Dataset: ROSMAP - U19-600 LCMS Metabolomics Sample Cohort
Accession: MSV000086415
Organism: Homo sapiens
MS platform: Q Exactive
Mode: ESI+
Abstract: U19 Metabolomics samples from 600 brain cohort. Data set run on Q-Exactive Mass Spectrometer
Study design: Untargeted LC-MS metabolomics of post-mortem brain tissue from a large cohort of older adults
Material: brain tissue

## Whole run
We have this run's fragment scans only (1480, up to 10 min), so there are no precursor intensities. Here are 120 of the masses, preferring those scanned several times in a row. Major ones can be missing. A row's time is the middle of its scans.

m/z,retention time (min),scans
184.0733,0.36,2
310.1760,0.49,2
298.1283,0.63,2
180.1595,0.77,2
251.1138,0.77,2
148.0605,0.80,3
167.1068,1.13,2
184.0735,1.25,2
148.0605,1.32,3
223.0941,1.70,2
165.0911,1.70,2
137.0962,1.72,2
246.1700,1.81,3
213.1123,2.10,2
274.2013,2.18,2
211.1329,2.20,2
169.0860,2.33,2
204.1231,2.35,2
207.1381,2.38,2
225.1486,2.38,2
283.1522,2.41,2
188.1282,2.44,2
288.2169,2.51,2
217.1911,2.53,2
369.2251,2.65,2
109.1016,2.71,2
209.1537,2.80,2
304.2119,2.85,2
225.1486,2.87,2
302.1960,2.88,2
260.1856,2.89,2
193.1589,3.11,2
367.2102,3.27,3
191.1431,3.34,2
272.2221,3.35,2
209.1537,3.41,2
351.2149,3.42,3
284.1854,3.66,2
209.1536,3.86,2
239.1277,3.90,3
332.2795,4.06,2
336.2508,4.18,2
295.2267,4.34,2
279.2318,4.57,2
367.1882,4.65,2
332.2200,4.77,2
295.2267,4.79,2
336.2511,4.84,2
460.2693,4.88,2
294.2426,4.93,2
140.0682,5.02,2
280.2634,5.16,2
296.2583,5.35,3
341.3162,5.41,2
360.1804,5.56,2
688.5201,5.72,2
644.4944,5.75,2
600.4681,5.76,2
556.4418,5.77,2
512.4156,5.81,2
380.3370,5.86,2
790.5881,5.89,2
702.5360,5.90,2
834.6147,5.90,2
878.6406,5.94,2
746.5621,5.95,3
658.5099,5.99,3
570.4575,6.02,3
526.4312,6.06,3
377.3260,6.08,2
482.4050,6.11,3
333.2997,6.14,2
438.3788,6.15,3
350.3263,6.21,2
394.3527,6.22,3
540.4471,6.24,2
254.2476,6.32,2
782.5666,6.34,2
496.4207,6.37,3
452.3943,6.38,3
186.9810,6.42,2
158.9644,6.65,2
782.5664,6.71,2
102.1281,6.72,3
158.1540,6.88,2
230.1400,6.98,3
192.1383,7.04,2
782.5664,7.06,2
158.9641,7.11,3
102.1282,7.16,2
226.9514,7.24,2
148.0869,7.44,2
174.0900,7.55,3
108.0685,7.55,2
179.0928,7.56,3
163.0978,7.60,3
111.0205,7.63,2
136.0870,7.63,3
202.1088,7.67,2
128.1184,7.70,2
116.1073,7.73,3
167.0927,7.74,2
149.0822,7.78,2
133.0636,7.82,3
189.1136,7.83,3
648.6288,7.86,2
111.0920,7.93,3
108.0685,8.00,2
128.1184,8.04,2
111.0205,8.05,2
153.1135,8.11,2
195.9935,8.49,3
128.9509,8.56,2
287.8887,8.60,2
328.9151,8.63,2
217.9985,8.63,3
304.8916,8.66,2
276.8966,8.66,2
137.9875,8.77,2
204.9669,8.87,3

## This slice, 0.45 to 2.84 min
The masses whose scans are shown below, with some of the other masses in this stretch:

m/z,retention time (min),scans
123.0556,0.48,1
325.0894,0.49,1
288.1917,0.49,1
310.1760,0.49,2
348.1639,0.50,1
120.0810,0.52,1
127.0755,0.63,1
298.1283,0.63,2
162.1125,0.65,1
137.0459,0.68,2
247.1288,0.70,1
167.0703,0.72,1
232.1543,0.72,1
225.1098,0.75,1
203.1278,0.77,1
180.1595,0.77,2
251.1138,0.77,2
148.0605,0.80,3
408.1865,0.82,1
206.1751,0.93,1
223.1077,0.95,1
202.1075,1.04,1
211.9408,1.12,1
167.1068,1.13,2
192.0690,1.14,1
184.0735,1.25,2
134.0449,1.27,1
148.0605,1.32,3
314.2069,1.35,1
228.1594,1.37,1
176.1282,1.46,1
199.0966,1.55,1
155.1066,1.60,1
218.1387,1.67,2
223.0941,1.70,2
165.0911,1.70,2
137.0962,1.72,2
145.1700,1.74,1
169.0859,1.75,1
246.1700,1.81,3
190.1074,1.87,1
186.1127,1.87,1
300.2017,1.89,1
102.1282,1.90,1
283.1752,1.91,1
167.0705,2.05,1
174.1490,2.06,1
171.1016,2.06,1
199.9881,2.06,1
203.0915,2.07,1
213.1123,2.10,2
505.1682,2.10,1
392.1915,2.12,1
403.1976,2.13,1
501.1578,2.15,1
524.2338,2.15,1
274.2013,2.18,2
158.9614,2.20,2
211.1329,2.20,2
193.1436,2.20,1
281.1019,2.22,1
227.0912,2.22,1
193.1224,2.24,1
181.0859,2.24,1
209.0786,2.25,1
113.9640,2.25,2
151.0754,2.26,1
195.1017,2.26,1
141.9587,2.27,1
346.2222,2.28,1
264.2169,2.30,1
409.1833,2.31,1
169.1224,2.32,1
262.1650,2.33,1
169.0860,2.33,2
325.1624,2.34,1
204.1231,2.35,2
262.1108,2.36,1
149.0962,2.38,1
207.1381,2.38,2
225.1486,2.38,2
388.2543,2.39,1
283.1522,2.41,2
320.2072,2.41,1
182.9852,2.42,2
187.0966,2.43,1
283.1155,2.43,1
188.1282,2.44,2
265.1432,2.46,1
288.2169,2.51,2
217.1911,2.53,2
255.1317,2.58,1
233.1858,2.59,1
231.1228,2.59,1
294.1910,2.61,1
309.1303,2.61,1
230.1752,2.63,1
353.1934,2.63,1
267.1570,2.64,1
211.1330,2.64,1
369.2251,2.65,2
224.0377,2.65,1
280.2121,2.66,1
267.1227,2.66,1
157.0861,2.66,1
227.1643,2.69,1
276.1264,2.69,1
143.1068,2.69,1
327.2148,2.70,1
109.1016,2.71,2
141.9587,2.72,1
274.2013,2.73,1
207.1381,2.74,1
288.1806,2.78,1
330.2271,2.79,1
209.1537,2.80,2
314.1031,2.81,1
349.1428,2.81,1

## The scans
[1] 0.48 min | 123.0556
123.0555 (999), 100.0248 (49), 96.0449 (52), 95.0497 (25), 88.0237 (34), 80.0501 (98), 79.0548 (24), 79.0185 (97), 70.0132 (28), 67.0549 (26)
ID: [M+H]+ of C6H6N2O, probably Nicotinamide, NC(=O)c1cccnc1. Estimated probability 0.85. Class: Pyridines and derivatives.
Peak assignments: 67.0549 = C5H7+ (CN2O lost); 79.0185 = C5H3O+ (CH4N2 lost); 80.0501 = C5H6N+ (HNCO lost); 96.0449 = C5H6NO+ (HCN lost); 123.0555 = C6H7N2O+ precursor
Ranked candidates for C6H6N2O [M+H]+: Nicotinamide, NC(=O)c1cccnc1 85%; not listed 15%

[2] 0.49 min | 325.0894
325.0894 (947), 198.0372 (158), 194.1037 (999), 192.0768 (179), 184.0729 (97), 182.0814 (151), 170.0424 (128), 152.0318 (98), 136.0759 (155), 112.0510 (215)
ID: Ion formula probably C13H18NaO8+. This scan alone may not settle the call.

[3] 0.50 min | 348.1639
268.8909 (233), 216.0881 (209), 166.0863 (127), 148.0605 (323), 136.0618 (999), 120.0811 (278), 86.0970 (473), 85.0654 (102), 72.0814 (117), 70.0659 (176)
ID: Low-mass fragments fit 148.0605 C5H10NO4+, 136.0618 C5H6N5+, 120.0811 C8H10N+, 86.0970 C5H12N+, 85.0654 C5H9O+, 72.0814 C4H10N+. Formula: undetermined. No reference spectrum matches.

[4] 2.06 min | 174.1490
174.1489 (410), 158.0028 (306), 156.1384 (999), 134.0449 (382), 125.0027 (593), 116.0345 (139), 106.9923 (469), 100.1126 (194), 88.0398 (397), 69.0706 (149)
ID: C9H20NO2+; most likely C9H19NO2 as [M+H]+. No structure assigned.

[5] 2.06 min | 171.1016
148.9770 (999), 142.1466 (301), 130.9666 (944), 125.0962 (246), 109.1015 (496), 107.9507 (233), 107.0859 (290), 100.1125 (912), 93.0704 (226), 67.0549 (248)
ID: C9H15O3+; most likely C9H14O3 as [M+H]+. No structure assigned. Some main peaks are unassigned, so the spectrum may be mixed.

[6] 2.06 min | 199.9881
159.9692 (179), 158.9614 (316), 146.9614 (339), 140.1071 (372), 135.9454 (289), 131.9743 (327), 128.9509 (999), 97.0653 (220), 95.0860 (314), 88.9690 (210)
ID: Likely inorganic or metal-containing ion. Estimated probability 0.80.

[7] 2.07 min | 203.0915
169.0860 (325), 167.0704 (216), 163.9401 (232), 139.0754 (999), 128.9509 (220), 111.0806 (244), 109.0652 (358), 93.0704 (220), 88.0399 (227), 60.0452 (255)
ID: C9H15O5+; most likely C9H14O5 as [M+H]+. No structure assigned. Estimated probability 0.86.
Peak assignments: 93.0704 = C7H9+; 109.0652 = C7H9O+ (C2H6O4 lost); 111.0806 = C7H11O+ (C2H4O4 lost); 139.0754 = C8H11O2+ (CH2O2 + H2O lost); 167.0704 = C9H11O3+ (2 H2O lost)

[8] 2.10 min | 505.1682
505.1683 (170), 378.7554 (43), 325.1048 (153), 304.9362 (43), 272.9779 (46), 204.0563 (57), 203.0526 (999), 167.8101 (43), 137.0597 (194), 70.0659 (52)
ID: C23H30NaO11+; most likely C23H30O11 as [M+Na]+. No structure assigned. This scan alone may not settle the call. Estimated probability 0.71.
Peak assignments: 137.0597 = C8H9O2+; 203.0526 = C6H12NaO6+; 325.1048 = C17H18NaO5+; 505.1683 = C23H30NaO11+ precursor

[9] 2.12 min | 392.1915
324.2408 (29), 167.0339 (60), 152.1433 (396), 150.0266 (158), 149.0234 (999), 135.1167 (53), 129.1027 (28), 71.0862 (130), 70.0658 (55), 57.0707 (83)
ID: Ion formula probably C17H30NO9+. This scan alone may not settle the call. Estimated probability 0.81.
Peak assignments: 57.0707 = C4H9+; 71.0862 = C5H11+; 135.1167 = C10H15+; 149.0234 = C8H5O3+; 152.1433 = C10H18N+; 167.0339 = C8H7O4+

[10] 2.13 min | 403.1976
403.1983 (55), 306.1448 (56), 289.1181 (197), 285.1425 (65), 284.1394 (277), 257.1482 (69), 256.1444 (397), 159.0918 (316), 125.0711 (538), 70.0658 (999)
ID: [M+H]+ of C20H26N4O5; probably CC(O)C(NC(=O)C(Cc1c[nH]c2ccccc12)NC(=O)C1CCCN1)C(=O)O or a near isomer. Estimated probability 0.74. Class: Carboxylic acids and derivatives.
Peak assignments: 70.0658 = C4H8N+; 125.0711 = C6H9N2O+; 159.0918 = C10H11N2+; 256.1444 = C15H18N3O+; 284.1394 = C16H18N3O2+; 306.1448 = C15H20N3O4+ (C5H7NO lost); 403.1983 = C20H27N4O5+ precursor

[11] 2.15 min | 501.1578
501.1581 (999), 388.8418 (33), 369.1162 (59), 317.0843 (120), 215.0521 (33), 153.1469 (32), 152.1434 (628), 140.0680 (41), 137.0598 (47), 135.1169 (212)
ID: Ion formula probably C20H30NaO13+. This scan alone may not settle the call.

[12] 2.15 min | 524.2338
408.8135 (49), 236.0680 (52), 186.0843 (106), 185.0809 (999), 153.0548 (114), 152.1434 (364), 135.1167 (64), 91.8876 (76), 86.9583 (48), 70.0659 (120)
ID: Ion formula probably C22H38NO13+. Estimated probability 0.78.
Peak assignments: 135.1167 = C10H15+; 152.1434 = C10H18N+; 153.0548 = C8H9O3+; 185.0809 = C9H13O4+

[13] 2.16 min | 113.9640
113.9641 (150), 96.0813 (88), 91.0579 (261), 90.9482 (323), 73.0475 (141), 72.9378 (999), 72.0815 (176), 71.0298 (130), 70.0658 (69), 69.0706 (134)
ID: Probably not a sample metabolite as such: iron adduct ion, FeC2H4NO+. Estimated probability 0.97.

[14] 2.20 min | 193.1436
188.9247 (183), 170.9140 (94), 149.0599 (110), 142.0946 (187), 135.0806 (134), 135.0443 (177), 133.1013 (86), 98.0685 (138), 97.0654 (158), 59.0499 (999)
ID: C9H21O4+; most likely C9H20O4 as [M+H]+. No structure assigned. Estimated probability 0.77. Class: Organooxygen compounds.
Peak assignments: 59.0499 = C3H7O+; 97.0654 = C6H9O+

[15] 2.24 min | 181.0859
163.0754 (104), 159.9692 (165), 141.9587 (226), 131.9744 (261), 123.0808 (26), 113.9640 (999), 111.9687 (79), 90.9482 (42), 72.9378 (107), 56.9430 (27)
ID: Ion formula probably C10H13O3+. Some main peaks are unassigned, so the spectrum may be mixed.

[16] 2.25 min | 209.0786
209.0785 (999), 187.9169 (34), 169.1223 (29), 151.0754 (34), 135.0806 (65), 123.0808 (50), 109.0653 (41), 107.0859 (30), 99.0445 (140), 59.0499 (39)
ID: Low-mass fragments fit 123.0808 C8H11O+, 109.0653 C7H9O+, 107.0859 C8H11+, 99.0445 C5H7O2+. Formula: undetermined. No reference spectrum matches.

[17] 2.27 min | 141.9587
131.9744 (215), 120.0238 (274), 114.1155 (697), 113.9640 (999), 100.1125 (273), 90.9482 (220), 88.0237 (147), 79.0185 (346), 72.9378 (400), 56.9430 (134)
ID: Probably not a sample metabolite as such: iron adduct ion, FeC3H4NO2+. Estimated probability 0.97.

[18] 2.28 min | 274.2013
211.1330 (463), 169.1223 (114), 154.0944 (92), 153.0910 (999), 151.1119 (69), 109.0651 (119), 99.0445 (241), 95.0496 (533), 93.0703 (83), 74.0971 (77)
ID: Ion formula probably C14H28NO4+. Estimated probability 0.72.
Peak assignments: 93.0703 = C7H9+; 95.0496 = C6H7O+; 99.0445 = C5H7O2+; 109.0651 = C7H9O+; 169.1223 = C10H17O2+; 211.1330 = C12H19O3+

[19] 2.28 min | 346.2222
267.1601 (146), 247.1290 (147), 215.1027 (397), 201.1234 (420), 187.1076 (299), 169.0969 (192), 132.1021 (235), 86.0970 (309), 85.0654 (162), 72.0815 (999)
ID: Ion formula probably C17H32NO6+. This scan alone may not settle the call. Estimated probability 0.76.
Peak assignments: 85.0654 = C5H9O+; 267.1601 = C15H23O4+

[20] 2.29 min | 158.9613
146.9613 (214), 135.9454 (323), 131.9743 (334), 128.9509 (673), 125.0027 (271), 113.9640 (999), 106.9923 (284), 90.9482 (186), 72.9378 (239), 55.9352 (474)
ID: Likely salt cluster ion. Estimated probability 0.80.

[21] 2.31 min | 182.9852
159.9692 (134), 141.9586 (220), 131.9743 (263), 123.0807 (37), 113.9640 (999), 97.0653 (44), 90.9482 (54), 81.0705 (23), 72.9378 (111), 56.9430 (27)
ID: Likely inorganic or metal-containing ion. Estimated probability 0.80.

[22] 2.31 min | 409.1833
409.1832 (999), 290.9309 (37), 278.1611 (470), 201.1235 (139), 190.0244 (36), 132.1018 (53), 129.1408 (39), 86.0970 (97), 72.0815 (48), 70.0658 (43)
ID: Low-mass fragments fit 132.1018 C6H14NO2+, 86.0970 C5H12N+, 72.0815 C4H10N+. Formula: undetermined. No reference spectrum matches.

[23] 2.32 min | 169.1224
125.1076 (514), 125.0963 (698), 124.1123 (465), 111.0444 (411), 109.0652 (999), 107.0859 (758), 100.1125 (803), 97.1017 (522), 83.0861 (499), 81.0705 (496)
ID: C10H17O2+; most likely C10H16O2 as [M+H]+. No structure assigned. Estimated probability 0.86.
Peak assignments: 81.0705 = C6H9+ (C4H8O2 lost); 83.0861 = C6H11+ (C4H6O2 lost); 97.1017 = C7H13+ (C3H4O2 lost); 107.0859 = C8H11+ (C2H6O2 lost); 109.0652 = C7H9O+ (C3H8O lost); 111.0444 = C6H7O2+ (C4H10 lost); 125.0963 = C8H13O+ (C2H4O lost)

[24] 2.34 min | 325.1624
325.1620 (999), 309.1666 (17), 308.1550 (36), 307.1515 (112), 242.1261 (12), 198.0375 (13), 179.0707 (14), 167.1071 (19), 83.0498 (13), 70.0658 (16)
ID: Mass differences fit H2O to 307.1515. Low-mass fragments fit 167.1071 C10H15O2+, 83.0498 C5H7O+, 70.0658 C4H8N+. Formula: undetermined. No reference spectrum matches.

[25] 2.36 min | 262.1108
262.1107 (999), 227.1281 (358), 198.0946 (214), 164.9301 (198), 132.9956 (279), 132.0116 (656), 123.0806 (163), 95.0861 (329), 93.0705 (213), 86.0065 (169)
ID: C11H20NO4S+; most likely C11H19NO4S as [M+H]+. No structure assigned. Estimated probability 0.78. Class: Carboxylic acids and derivatives.
Peak assignments: 86.0065 = C3H4NS+; 93.0705 = C7H9+; 95.0861 = C7H11+; 123.0806 = C8H11O+; 132.0116 = C4H6NO2S+; 132.9956 = C4H5O3S+; 198.0946 = C10H16NOS+ (CH2O2 + H2O lost); 262.1107 = C11H20NO4S+ precursor
Ranked candidates for C11H19NO4S [M+H]+: O=C(O)CCCCCCC1NC(C(=O)O)CS1 (in silico) 20%; not listed 80%

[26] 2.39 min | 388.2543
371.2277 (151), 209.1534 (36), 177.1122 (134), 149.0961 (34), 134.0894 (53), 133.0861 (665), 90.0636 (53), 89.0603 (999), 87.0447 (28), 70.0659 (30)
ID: [M+NH4]+ of C16H34O9, probably Octaethylene glycol, OCCOCCOCCOCCOCCOCCOCCOCCO. Estimated probability 0.89. Class: Organooxygen compounds.
Peak assignments: 89.0603 = C4H9O2+ (piece *CCOCCO); 133.0861 = C6H13O3+ (piece *CCOCCOCCO); 177.1122 = C8H17O4+ (piece *CCOCCOCCOCCO); 371.2277 = C16H35O9+ (NH3 lost)
Ranked candidates for C16H34O9 [M+NH4]+: Octaethylene glycol, OCCOCCOCCOCCOCCOCCOCCOCCO 89%; not listed 11%

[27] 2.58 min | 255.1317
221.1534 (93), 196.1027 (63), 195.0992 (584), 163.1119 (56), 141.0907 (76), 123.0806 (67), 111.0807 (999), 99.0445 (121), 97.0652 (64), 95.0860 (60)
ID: Low-mass fragments fit 111.0807 C7H11O+, 99.0445 C5H7O2+, 97.0652 C6H9O+, 95.0860 C7H11+. Formula: undetermined. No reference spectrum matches.

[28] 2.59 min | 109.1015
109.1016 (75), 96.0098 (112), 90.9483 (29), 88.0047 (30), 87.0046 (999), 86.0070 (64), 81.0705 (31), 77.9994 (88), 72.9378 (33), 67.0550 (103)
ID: Ion formula C8H13+; adduct and structure open. This scan alone may not settle the call. Some main peaks are unassigned, so the spectrum may be mixed.

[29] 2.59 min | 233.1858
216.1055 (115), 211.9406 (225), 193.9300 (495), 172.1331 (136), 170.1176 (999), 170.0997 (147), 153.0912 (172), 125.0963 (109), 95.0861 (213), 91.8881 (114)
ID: Ion formula probably C11H25N2O3+. Estimated probability 0.59.
Peak assignments: 95.0861 = C7H11+; 125.0963 = C8H13O+; 170.1176 = C9H16NO2+; 172.1331 = C9H18NO2+ (C2H7NO lost)
Ranked candidates for C11H21NO3 [M+NH4]+: CN(C)C(=O)CCCCCCCC(=O)O (in silico) 8%; ethyl 9-amino-9-oxononanoate, CCOC(=O)CCCCCCCC(N)=O 7%; not listed 85%

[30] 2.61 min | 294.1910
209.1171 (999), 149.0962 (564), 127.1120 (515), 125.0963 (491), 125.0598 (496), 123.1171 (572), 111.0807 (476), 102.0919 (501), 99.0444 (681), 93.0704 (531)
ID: Ion formula probably C13H28NO6+. This scan alone may not settle the call. Estimated probability 0.81.
Peak assignments: 93.0704 = C7H9+; 99.0444 = C5H7O2+; 111.0807 = C7H11O+; 123.1171 = C9H15+; 125.0598 = C7H9O2+; 125.0963 = C8H13O+; 127.1120 = C8H15O+; 149.0962 = C10H13O+; 209.1171 = C12H17O3+

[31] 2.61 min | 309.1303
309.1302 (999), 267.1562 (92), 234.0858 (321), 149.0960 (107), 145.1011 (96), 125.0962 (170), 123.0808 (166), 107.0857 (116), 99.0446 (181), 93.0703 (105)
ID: C14H22NaO6+; most likely C14H22O6 as [M+Na]+. No structure assigned. This scan alone may not settle the call. Estimated probability 0.90.
Peak assignments: 93.0703 = C7H9+; 99.0446 = C5H7O2+; 107.0857 = C8H11+; 123.0808 = C8H11O+; 125.0962 = C8H13O+; 145.1011 = C11H13+; 149.0960 = C10H13O+; 309.1302 = C14H22NaO6+ precursor
Ranked candidates for C14H22O6 [M+Na]+: COc1cc(CCCO)cc(OC)c1OC(CO)CO 27%; not listed 73%

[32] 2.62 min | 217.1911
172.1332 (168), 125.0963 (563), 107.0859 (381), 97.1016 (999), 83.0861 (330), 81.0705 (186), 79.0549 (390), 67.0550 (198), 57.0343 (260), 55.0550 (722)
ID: Ion formula probably C11H25N2O2+. This ion alone may not settle the call. Estimated probability 0.80.
Peak assignments: 55.0550 = C4H7+; 57.0343 = C3H5O+; 67.0550 = C5H7+; 79.0549 = C6H7+; 81.0705 = C6H9+; 83.0861 = C6H11+; 97.1016 = C7H13+; 107.0859 = C8H11+; 125.0963 = C8H13O+; 172.1332 = C9H18NO2+ (C2H7N lost)

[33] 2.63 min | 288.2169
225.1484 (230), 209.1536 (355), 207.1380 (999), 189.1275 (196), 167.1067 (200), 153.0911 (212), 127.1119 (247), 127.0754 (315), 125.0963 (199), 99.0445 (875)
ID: C15H30NO4+; most likely C15H26O4 as [M+NH4]+. No structure assigned. Estimated probability 0.81.
Peak assignments: 99.0445 = C5H7O2+; 125.0963 = C8H13O+; 127.0754 = C7H11O2+; 127.1119 = C8H15O+; 153.0911 = C9H13O2+; 189.1275 = C13H17O+; 207.1380 = C13H19O2+; 209.1536 = C13H21O2+; 225.1484 = C13H21O3+

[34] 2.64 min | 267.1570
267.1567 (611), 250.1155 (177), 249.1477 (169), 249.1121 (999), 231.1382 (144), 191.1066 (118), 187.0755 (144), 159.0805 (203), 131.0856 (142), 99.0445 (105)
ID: Ion formula probably C13H24NaO4+. This scan alone may not settle the call.

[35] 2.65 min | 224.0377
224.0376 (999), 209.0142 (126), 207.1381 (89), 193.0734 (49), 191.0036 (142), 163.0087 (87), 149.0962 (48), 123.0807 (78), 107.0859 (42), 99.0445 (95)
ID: C10H10NO3S+; most likely C10H9NO3S as [M+H]+. No structure assigned. This scan alone may not settle the call. Estimated probability 0.80.
Peak assignments: 99.0445 = C5H7O2+; 163.0087 = C8H5NOS+•; 191.0036 = C9H5NO2S+•; 209.0142 = C9H7NO3S+•; 224.0376 = C10H10NO3S+ precursor

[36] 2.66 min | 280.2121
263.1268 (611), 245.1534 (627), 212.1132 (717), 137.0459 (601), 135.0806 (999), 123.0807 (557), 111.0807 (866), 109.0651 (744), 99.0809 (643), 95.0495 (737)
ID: Ion formula probably C13H30NO5+. This ion alone may not settle the call. Estimated probability 0.82.
Peak assignments: 95.0495 = C6H7O+; 99.0809 = C6H11O+; 109.0651 = C7H9O+; 111.0807 = C7H11O+; 123.0807 = C8H11O+; 135.0806 = C9H11O+

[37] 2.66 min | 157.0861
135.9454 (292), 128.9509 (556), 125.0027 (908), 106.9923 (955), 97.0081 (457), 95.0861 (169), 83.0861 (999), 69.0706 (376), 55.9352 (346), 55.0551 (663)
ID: C8H13O3+; most likely C8H12O3 as [M+H]+. No structure assigned. Some main peaks are unassigned, so the spectrum may be mixed.

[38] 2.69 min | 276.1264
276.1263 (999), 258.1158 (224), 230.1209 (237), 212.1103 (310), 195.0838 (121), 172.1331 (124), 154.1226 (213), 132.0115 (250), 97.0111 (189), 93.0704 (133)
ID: [M+H]+ of C12H21NO4S; best candidate, uncertain: 2-(7-carboxyheptyl)-1,3-thiazolidine-4-carboxylic acid, O=C(O)CCCCCCCC1NC(C(=O)O)CS1. Estimated probability 0.68. Class: Carboxylic acids and derivatives.
Peak assignments: 93.0704 = C7H9+; 97.0111 = C5H5S+; 132.0115 = C4H6NO2S+; 154.1226 = C9H16NO+; 172.1331 = C9H18NO2+; 195.0838 = C11H15OS+; 212.1103 = C11H18NOS+ (CH2O2 + H2O lost); 230.1209 = C11H20NO2S+ (CH2O2 lost); 258.1158 = C12H20NO3S+ (H2O lost); 276.1263 = C12H22NO4S+ precursor
Ranked candidates for C12H21NO4S [M+H]+: 2-(7-carboxyheptyl)-1,3-thiazolidine-4-carboxylic acid, O=C(O)CCCCCCCC1NC(C(=O)O)CS1 68%; not listed 32%

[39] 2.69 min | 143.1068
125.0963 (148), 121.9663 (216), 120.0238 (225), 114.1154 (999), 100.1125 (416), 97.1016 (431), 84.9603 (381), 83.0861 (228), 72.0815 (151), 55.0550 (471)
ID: C8H15O2+; most likely C8H14O2 as [M+H]+. No structure assigned. Some main peaks are unassigned, so the spectrum may be mixed.

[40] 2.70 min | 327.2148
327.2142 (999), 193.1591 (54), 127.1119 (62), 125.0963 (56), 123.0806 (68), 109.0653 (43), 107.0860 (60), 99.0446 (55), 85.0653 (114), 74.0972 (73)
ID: Low-mass fragments fit 127.1119 C8H15O+, 125.0963 C8H13O+, 123.0806 C8H11O+, 109.0653 C7H9O+, 107.0860 C8H11+, 99.0446 C5H7O2+, 85.0653 C5H9O+. Formula: undetermined. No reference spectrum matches.

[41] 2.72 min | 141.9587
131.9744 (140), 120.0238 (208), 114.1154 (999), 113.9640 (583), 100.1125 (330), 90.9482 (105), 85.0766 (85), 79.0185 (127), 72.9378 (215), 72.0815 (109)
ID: Probably not a sample metabolite as such: iron adduct ion, FeC3H4NO2+. This scan alone may not settle the call. Estimated probability 0.95.

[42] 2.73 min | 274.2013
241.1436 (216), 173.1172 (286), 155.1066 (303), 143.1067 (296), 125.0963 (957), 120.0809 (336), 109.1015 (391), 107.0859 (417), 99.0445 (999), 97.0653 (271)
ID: Ion formula probably C14H28NO4+. Estimated probability 0.89.
Peak assignments: 97.0653 = C6H9O+; 99.0445 = C5H7O2+; 107.0859 = C8H11+; 109.1015 = C8H13+; 125.0963 = C8H13O+; 143.1067 = C8H15O2+; 155.1066 = C9H15O2+; 173.1172 = C9H17O3+

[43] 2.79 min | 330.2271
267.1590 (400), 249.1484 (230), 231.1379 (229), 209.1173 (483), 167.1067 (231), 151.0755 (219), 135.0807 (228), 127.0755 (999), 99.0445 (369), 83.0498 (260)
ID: C17H32NO5+; most likely C17H28O5 as [M+NH4]+. No structure assigned. Estimated probability 0.74.
Peak assignments: 83.0498 = C5H7O+; 99.0445 = C5H7O2+; 127.0755 = C7H11O2+; 135.0807 = C9H11O+; 151.0755 = C9H11O2+; 167.1067 = C10H15O2+; 231.1379 = C15H19O2+; 249.1484 = C15H21O3+; 267.1590 = C15H23O4+
Ranked candidates for C17H28O5 [M+NH4]+: Arteether, CCOC1OC2OC3(C)CCC4C(C)CCC(C1C)C24OO3 23%; not listed 77%

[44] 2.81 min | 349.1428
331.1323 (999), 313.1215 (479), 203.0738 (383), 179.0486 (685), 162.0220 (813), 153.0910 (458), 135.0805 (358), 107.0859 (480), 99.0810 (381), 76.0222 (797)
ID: C14H25N2O6S+; most likely C14H24N2O6S as [M+H]+. No structure assigned. Estimated probability 0.88. Class: Carboxylic acids and derivatives.
Peak assignments: 76.0222 = C2H6NS+; 99.0810 = C6H11O+; 107.0859 = C8H11+; 135.0805 = C9H11O+; 153.0910 = C9H13O2+; 162.0220 = C5H8NO3S+; 179.0486 = C5H11N2O3S+; 203.0738 = C9H15O3S+; 313.1215 = C14H21N2O4S+ (2 H2O lost); 331.1323 = C14H23N2O5S+ (H2O lost)
Ranked candidates for C14H24N2O6S [M+H]+: CCCCCC(=O)C(CC(=O)O)SCC(N)C(=O)NCC(=O)O (in silico) 10%; not listed 90%

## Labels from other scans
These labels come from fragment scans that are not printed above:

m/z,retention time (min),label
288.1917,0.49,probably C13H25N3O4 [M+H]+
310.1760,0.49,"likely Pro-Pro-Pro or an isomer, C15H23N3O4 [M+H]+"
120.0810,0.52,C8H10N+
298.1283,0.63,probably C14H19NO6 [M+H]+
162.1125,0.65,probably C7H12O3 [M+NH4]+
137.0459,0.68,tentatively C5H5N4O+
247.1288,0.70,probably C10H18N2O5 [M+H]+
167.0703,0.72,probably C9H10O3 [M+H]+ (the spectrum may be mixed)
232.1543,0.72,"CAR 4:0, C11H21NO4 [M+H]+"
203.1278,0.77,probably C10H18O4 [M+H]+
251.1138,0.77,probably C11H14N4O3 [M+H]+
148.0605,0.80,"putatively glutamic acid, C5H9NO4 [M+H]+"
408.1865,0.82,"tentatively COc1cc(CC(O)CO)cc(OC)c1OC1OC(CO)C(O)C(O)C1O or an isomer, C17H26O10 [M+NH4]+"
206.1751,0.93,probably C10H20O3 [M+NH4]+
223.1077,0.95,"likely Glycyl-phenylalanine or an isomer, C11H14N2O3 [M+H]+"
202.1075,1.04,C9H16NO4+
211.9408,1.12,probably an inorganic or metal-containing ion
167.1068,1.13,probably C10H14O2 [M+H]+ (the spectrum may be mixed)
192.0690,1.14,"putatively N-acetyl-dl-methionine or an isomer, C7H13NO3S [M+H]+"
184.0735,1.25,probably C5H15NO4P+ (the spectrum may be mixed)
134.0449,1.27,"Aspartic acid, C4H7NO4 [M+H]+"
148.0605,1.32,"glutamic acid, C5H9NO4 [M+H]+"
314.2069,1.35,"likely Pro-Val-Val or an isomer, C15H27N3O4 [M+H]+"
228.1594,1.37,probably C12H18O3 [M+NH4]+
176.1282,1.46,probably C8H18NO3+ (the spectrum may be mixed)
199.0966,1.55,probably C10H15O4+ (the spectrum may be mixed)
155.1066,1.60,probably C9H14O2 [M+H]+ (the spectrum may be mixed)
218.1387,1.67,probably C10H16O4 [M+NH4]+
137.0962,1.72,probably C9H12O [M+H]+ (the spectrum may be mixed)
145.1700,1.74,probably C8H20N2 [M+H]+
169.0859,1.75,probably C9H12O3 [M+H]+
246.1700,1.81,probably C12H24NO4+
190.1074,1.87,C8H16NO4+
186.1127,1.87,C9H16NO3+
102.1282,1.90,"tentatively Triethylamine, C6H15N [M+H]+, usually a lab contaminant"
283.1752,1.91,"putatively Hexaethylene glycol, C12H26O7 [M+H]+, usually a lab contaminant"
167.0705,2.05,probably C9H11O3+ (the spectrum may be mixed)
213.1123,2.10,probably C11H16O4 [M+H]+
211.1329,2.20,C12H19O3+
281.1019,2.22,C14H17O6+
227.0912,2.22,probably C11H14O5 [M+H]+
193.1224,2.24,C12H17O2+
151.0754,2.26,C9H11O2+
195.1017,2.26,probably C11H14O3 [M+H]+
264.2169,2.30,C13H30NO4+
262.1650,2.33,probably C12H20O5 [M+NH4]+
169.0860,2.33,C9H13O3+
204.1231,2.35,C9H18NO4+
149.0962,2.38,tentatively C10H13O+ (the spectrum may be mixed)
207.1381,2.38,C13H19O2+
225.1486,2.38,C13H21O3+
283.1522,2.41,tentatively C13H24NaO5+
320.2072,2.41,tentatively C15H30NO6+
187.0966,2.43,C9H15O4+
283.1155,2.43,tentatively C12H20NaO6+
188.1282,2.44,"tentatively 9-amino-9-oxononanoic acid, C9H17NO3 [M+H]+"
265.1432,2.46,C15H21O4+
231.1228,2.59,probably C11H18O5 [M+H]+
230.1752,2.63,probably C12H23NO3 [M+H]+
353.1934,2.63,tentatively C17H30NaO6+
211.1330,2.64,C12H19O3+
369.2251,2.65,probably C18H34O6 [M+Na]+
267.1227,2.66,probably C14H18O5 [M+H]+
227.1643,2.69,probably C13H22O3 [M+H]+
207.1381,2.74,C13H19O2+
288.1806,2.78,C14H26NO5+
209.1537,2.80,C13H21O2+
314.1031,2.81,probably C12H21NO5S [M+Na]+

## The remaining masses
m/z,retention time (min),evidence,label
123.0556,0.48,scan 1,"likely Nicotinamide, C6H6N2O [M+H]+"
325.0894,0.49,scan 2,tentatively C13H18NaO8+
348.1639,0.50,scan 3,not assigned
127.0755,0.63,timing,probably [M+H-H2O]+ of the molecule that gives 162.1125 (C7H12O3)
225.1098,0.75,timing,probably [M+Na]+ of the molecule that gives 203.1278 (C10H18O4)
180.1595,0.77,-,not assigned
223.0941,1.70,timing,probably [M+Na]+ of the molecule that gives 218.1387 (C10H16O4)
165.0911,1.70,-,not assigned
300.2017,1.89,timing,"probably [M+NH4]+ of the molecule that gives 283.1752 (putatively Hexaethylene glycol), usually a lab contaminant"
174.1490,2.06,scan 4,probably C9H19NO2 [M+H]+
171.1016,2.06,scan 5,probably C9H14O3 [M+H]+ (the spectrum may be mixed)
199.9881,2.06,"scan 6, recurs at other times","probably an inorganic or metal-containing ion (perhaps background, or a peak's tail)"
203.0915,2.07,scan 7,probably C9H14O5 [M+H]+
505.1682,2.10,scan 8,probably C23H30O11 [M+Na]+
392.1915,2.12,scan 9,tentatively C17H30NO9+
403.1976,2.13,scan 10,"likely CC(O)C(NC(=O)C(Cc1c[nH]c2ccccc12)NC(=O)C1CCCN1)C(=O)O or an isomer, C20H26N4O5 [M+H]+"
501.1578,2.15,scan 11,tentatively C20H30NaO13+
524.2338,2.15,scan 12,tentatively C22H38NO13+
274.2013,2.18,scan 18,tentatively C14H28NO4+
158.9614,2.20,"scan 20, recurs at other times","probably a salt cluster ion (perhaps background, or a peak's tail)"
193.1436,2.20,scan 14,probably C9H20O4 [M+H]+
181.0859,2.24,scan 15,tentatively C10H13O3+ (the spectrum may be mixed)
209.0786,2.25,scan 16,not assigned
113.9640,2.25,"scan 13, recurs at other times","probably an iron adduct ion (perhaps background, or a peak's tail)"
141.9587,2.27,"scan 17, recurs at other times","probably an iron adduct ion (perhaps background, or a peak's tail)"
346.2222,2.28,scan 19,tentatively C17H32NO6+
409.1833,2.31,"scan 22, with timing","probably [M+K]+ of the molecule that gives 388.2543 (likely Octaethylene glycol), usually a lab contaminant"
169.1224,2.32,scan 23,probably C10H16O2 [M+H]+
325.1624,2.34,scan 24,not assigned
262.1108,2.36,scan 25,probably C11H19NO4S [M+H]+
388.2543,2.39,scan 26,"likely Octaethylene glycol, C16H34O9 [M+NH4]+, usually a lab contaminant"
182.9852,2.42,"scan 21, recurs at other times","probably an inorganic or metal-containing ion (perhaps background, or a peak's tail)"
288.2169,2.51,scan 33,probably C15H26O4 [M+NH4]+
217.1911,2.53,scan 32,tentatively C11H25N2O2+
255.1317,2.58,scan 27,not assigned
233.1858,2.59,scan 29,tentatively C11H25N2O3+
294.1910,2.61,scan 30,tentatively C13H28NO6+
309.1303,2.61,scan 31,probably C14H22O6 [M+Na]+
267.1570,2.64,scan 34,tentatively C13H24NaO4+
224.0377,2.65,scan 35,probably C10H9NO3S [M+H]+
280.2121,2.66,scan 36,tentatively C13H30NO5+
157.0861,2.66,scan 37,probably C8H12O3 [M+H]+ (the spectrum may be mixed)
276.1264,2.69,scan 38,"tentatively 2-(7-carboxyheptyl)-1,3-thiazolidine-4-carboxylic acid, C12H21NO4S [M+H]+"
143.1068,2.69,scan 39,probably C8H14O2 [M+H]+ (the spectrum may be mixed)
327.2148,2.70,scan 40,not assigned
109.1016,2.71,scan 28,probably C8H13+ (the spectrum may be mixed)
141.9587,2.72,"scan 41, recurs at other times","probably an iron adduct ion (perhaps background, or a peak's tail)"
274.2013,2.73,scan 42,tentatively C14H28NO4+
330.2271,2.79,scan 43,probably C17H28O5 [M+NH4]+
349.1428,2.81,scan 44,probably C14H24N2O6S [M+H]+

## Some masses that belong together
- At 0.65 min, 2 masses probably come from one molecule, C7H12O3: 162.1125 [M+NH4]+ and 127.0755 [M+H-H2O]+.
- At 0.77 min, 2 masses probably come from one molecule, C10H18O4: 203.1278 [M+H]+ and 225.1098 [M+Na]+.
- At 1.67 min, 2 masses probably come from one molecule, C10H16O4: 218.1387 [M+NH4]+ and 223.0941 [M+Na]+.
- At 1.91 min, 2 masses probably come from one molecule, putatively Hexaethylene glycol (C12H26O7), usually a lab contaminant: 283.1752 [M+H]+ and 300.2017 [M+NH4]+.
- At 2.39 min, 2 masses probably come from one molecule, likely Octaethylene glycol (C16H34O9), usually a lab contaminant: 388.2543 [M+NH4]+ and 409.1833 [M+K]+.